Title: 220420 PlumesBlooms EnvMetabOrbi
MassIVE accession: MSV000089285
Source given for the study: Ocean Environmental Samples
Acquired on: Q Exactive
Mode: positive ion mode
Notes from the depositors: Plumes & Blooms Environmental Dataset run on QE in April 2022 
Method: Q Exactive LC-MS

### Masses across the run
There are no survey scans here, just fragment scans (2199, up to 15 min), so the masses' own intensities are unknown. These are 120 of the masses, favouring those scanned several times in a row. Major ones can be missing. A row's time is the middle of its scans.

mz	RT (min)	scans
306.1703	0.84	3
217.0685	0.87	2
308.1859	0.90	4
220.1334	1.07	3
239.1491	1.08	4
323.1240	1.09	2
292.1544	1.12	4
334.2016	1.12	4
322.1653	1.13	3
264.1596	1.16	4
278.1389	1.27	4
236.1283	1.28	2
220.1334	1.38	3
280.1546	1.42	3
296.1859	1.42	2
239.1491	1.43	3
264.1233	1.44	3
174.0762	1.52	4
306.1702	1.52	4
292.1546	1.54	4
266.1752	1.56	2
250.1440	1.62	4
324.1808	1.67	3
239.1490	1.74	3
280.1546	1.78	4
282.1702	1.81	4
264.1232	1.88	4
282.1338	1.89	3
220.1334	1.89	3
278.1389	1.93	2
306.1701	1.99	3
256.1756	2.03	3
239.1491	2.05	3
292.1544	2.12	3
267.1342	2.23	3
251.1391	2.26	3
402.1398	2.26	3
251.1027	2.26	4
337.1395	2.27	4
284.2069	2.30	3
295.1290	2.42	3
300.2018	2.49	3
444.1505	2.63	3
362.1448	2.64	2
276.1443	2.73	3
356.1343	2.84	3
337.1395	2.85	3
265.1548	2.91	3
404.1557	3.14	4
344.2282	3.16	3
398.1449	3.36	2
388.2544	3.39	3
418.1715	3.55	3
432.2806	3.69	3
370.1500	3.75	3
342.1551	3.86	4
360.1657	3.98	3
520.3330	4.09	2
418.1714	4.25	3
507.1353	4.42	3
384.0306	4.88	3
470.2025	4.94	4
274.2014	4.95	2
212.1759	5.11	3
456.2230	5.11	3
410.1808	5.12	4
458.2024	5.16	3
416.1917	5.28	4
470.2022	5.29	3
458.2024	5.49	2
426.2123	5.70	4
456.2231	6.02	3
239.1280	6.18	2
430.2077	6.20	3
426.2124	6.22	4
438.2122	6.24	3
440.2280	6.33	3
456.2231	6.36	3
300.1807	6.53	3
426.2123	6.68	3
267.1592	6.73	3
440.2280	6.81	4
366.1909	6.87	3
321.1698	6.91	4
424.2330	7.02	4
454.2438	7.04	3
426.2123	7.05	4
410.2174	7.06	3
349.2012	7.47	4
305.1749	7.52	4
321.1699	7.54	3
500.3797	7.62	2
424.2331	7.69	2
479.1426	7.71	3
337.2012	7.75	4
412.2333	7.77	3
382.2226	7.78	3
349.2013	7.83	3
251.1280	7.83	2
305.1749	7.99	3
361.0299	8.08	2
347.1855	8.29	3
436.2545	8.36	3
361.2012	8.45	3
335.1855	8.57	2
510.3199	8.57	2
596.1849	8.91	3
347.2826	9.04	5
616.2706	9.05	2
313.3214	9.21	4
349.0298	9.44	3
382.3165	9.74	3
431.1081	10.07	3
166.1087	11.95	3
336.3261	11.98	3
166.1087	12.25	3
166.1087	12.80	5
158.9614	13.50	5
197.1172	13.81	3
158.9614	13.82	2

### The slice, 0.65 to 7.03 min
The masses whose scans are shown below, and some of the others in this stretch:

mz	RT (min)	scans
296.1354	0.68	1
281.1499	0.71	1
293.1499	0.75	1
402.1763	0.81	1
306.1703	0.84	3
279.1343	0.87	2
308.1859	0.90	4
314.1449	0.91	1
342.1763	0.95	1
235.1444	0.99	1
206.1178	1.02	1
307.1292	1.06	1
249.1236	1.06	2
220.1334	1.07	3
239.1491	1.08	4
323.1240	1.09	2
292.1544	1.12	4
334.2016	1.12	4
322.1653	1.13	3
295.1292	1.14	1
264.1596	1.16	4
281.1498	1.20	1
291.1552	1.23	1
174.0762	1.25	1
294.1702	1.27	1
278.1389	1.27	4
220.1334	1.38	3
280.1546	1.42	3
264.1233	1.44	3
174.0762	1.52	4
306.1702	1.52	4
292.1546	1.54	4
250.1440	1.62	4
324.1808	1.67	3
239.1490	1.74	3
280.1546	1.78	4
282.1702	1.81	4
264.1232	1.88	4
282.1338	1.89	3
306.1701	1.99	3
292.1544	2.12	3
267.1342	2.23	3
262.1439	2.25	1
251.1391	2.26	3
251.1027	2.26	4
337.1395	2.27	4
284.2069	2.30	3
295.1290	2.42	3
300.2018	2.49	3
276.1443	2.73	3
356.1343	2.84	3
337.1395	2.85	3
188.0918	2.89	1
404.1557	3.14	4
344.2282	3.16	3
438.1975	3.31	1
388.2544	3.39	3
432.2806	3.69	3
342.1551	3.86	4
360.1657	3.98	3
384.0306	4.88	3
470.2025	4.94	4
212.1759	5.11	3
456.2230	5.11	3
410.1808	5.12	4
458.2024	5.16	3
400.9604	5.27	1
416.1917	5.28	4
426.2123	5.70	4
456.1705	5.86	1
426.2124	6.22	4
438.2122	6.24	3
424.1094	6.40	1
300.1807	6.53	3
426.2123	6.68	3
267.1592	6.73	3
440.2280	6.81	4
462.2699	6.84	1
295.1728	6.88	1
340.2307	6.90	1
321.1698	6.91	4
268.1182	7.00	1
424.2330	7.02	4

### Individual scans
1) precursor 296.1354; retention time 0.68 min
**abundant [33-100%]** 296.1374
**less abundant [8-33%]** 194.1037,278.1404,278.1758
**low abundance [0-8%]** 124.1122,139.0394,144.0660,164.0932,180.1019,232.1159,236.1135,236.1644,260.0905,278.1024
Mass differences fit C2H4O2 to 236.1135, C5H8O4 to 164.0932. Low-mass fragments fit 164.0932 C7H10N5+, 144.0660 C6H10NO3+, 124.1122 C8H14N+.

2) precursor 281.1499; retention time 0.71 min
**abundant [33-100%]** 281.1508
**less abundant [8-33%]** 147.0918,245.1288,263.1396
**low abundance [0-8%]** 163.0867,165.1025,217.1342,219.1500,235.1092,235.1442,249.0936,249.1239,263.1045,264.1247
Composition C14H21N2O4+; not identified further.

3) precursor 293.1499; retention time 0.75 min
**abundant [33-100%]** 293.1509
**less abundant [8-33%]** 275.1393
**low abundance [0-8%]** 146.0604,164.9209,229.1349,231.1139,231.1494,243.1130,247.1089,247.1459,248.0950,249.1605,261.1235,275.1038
Composition C15H21N2O4+; not identified further.

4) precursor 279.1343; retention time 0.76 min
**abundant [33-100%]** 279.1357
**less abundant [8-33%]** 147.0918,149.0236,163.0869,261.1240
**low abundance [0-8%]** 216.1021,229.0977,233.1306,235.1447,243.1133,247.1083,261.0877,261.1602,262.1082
Ion C14H19N2O4+, likely [M+H]+ of C14H18N2O4; structure open.

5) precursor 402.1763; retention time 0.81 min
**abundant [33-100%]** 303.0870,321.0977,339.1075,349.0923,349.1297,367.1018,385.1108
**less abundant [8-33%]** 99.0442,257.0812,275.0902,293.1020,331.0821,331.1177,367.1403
Mass differences fit H2O + NH3 to 367.1403. Ion C18H28NO9+, likely [M+NH4]+ of C18H24O9; structure open.

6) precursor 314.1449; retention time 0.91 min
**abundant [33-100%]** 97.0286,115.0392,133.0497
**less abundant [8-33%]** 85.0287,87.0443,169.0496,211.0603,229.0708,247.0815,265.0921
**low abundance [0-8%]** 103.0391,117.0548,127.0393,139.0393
Ion C11H24NO9+, likely [M+NH4]+ of C11H20O9; structure open. Likely class: Organooxygen compounds.

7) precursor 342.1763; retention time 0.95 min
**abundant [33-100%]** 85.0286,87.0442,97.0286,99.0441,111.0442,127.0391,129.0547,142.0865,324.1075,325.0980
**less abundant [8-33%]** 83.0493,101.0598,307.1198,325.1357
Composition C13H28NO9+; not identified further.

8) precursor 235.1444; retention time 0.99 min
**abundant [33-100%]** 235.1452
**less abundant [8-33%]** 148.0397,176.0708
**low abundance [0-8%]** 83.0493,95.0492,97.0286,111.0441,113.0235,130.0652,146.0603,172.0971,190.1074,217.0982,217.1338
Best ion formula, uncertain: C13H19N2O2+.

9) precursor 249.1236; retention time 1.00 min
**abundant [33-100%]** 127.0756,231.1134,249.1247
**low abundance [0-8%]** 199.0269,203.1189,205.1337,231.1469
Ion C13H17N2O3+, likely [M+H]+ of C13H16N2O3; structure open.
Structure candidates for C13H16N2O3 [M+H]+, most likely first:
- Cc1c(N)c(O)c2c(C)c3n(c2c1O)CCC3O, p=0.05
- Cc1c(CO)c2c(n1C)C(=O)C=C(N(C)C)C2=O, p=0.05
- CC1=C(N2CC2)C(=O)C(CCO)=C(N2CC2)C1=O, p=0.03
- none of these, p=0.87

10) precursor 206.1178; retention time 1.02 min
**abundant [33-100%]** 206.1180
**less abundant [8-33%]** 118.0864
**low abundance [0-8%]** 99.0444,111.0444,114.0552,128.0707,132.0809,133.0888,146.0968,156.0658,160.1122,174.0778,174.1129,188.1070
Composition C12H16NO2+; not identified further.

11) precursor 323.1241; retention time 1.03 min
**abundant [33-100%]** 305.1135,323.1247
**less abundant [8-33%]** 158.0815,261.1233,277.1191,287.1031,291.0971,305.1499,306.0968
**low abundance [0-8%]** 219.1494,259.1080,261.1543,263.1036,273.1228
Composition C15H19N2O6+; not identified further.

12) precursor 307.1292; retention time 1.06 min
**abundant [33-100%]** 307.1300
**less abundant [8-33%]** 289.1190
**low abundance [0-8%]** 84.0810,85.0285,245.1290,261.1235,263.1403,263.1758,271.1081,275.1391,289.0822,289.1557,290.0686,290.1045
Composition C15H19N2O5+; not identified further.

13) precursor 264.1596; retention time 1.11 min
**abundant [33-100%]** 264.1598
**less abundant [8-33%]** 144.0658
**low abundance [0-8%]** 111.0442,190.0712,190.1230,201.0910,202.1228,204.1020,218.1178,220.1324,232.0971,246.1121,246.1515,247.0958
Composition C15H22NO3+; not identified further.

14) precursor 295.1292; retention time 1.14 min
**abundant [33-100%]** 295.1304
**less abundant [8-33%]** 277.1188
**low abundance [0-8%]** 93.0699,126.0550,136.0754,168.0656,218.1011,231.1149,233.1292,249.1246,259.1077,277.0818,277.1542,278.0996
Composition C14H19N2O5+; not identified further.

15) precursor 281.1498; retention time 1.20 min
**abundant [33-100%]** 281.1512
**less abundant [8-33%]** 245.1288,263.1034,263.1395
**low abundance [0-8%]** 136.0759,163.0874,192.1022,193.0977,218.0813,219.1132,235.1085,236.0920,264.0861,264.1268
Composition C14H21N2O4+; not identified further.

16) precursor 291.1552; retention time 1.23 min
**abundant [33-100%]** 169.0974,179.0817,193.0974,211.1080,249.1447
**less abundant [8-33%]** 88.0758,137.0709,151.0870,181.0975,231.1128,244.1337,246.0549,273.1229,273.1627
Ion C12H23N2O6+, likely [M+H]+ of C12H22N2O6; structure open.

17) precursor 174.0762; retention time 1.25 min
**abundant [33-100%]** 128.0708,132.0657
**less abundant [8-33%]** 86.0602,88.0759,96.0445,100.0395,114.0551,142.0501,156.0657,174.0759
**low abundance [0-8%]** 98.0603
Ion C7H12NO4+, likely [M+H]+ of C7H11NO4; structure open. Likely class: Carboxylic acids and derivatives.

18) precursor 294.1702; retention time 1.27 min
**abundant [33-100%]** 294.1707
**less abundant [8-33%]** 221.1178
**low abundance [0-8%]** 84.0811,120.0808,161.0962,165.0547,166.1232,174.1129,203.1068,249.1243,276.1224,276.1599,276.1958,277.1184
Composition C16H24NO4+; not identified further.

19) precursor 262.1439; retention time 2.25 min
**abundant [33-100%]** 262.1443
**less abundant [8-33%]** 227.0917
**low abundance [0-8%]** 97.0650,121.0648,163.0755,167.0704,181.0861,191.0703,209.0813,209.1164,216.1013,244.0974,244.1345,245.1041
Mass differences fit H2O to 244.1345, C2H6O to 216.1013. Composition C15H20NO3+; not identified further.
Structure candidates for C15H19NO3 [M+H]+, most likely first:
- O=C1C=C2C(CCN3C(=O)CC4CCCCC243)CO1, p=0.16
- none of these, p=0.84

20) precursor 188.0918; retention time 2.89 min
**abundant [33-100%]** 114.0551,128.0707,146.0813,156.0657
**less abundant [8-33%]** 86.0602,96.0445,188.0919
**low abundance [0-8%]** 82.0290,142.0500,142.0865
Mass differences fit CH4O to 156.0657, C2H2O to 146.0813, C2H4O2 to 128.0707. Ion C8H14NO4+, likely [M+H]+ of C8H13NO4; structure open. A better scan would help confirm this.
Structure candidates for C8H13NO4 [M+H]+, most likely first:
- methyl (2S,4R)-1-acetyl-4-hydroxypyrrolidine-2-carboxylate, COC(=O)C1CC(O)CN1C(C)=O, p=0.08
- methyl (Z)-2-acetamido-4-methoxybut-2-enoate, COCC=C(NC(C)=O)C(=O)OC, p=0.06
- none of these, p=0.86

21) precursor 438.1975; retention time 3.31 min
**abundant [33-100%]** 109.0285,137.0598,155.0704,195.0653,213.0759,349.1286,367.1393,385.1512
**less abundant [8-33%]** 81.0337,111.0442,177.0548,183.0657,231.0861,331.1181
Best ion formula, uncertain: C18H32NO11+.

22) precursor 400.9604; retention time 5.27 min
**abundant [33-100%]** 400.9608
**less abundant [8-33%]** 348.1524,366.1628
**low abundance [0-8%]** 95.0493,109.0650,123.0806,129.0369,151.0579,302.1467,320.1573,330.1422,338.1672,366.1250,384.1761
Low-mass fragments fit 123.0806 C8H11O+, 109.0650 C7H9O+, 95.0493 C6H7O+.

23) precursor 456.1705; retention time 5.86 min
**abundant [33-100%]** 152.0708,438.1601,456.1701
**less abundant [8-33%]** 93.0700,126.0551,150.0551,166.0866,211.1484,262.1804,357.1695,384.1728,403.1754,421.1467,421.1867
Mass differences fit H2O to 438.1601. Low-mass fragments fit 166.0866 C9H12NO2+, 152.0708 C8H10NO2+, 126.0551 C6H8NO2+, 93.0700 C7H9+.

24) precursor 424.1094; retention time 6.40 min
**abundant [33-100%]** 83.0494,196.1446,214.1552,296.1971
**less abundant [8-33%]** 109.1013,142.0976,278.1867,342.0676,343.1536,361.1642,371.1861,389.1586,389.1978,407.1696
Low-mass fragments fit 142.0976 C6H12N3O+, 109.1013 C8H13+, 83.0494 C5H7O+. Tentative formulas, best first: C19H23ClN3O4S+, score 0.32.

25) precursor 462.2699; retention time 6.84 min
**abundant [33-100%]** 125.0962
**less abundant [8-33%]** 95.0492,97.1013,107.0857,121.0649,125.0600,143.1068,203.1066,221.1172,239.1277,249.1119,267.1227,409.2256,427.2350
Ion C22H40NO9+, likely [M+NH4]+ of C22H36O9; structure open.

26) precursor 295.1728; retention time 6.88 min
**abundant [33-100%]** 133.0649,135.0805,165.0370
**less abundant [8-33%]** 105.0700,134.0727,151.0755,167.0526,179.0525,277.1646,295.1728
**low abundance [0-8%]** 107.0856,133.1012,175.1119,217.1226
Precursor ion composition C17H27O2S+; no structure assigned.

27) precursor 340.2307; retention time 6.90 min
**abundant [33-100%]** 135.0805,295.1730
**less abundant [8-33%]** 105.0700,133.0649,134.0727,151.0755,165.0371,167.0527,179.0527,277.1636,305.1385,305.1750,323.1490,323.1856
Composition C19H34NO2S+; not identified further.

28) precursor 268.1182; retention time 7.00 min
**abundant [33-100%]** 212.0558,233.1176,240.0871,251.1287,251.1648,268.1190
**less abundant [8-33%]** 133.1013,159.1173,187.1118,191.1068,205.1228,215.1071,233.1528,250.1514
Mass differences fit C2H4 to 240.0871, C4H8 to 212.0558. Best ion formula, uncertain: C13H18NO5+. A better scan would help confirm this. Much of the strong signal is not assigned to this ion.

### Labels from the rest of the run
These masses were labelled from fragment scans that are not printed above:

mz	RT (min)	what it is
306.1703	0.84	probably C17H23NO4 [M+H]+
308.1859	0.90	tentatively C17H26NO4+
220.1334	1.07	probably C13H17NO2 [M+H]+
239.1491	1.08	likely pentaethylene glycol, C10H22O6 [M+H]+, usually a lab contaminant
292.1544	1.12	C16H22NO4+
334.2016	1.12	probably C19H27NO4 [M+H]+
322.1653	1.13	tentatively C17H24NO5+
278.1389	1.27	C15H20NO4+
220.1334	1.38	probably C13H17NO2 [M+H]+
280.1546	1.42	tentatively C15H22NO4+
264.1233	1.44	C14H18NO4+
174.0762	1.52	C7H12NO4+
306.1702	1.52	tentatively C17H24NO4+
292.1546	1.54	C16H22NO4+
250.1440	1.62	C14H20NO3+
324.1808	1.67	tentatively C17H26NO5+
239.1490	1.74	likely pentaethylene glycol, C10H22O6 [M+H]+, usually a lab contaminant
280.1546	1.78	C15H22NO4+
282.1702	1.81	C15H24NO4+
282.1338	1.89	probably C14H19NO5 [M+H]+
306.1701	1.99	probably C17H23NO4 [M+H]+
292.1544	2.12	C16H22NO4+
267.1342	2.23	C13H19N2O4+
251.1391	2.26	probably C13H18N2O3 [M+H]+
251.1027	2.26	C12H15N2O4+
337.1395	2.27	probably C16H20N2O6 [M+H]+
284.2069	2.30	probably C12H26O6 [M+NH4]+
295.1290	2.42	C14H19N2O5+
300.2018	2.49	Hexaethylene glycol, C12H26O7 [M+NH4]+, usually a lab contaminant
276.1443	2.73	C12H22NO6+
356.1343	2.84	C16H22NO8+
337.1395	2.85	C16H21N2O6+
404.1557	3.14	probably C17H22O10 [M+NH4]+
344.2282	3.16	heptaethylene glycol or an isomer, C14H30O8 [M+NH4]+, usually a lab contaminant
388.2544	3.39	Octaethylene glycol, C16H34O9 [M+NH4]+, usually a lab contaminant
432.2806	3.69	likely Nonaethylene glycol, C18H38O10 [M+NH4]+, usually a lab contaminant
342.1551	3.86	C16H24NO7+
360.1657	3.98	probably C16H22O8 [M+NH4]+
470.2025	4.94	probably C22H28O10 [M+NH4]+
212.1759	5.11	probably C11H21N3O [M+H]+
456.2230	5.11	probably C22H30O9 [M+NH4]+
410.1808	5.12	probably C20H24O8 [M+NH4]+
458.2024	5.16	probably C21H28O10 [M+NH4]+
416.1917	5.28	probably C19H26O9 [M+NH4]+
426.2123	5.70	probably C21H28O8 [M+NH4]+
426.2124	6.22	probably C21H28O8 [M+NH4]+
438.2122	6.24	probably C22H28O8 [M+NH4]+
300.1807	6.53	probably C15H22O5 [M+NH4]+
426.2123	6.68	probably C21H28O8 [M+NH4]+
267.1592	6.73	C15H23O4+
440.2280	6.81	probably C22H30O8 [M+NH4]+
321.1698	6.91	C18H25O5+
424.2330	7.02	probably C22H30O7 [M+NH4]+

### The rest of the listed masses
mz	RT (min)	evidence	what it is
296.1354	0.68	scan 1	unlabelled
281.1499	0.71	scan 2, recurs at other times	C14H21N2O4+ (perhaps background, or a peak's tail)
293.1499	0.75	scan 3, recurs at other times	C15H21N2O4+ (perhaps background, or a peak's tail)
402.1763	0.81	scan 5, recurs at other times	probably C18H24O9 [M+NH4]+ (perhaps background, or a peak's tail)
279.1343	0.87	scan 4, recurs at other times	probably C14H18N2O4 [M+H]+ (perhaps background, or a peak's tail)
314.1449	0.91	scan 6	probably C11H20O9 [M+NH4]+
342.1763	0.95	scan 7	C13H28NO9+
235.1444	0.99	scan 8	tentatively C13H19N2O2+
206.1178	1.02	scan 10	C12H16NO2+
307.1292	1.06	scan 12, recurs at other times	C15H19N2O5+ (perhaps background, or a peak's tail)
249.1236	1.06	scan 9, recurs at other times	probably C13H16N2O3 [M+H]+ (perhaps background, or a peak's tail)
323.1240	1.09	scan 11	C15H19N2O6+
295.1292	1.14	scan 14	C14H19N2O5+
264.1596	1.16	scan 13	C15H22NO3+
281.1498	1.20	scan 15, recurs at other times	C14H21N2O4+ (perhaps background, or a peak's tail)
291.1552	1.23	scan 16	probably C12H22N2O6 [M+H]+
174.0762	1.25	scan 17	probably C7H11NO4 [M+H]+
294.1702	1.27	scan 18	C16H24NO4+
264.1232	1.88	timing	probably [M+H-H2O]+ of the molecule that gives 282.1338 (C14H19NO5)
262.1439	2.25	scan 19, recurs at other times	C15H20NO3+ (perhaps background, or a peak's tail)
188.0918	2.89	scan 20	probably C8H13NO4 [M+H]+
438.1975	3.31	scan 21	tentatively C18H32NO11+
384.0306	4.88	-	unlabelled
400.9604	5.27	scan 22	unlabelled
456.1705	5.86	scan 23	unlabelled
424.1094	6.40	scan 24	unlabelled
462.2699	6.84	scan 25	probably C22H36O9 [M+NH4]+
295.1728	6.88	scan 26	C17H27O2S+
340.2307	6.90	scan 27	C19H34NO2S+
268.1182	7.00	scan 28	tentatively C13H18NO5+ (the spectrum may be mixed)

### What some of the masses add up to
- At 1.89 min, 2 masses probably come from one molecule, C14H19NO5: 282.1338 [M+H]+ and 264.1232 [M+H-H2O]+.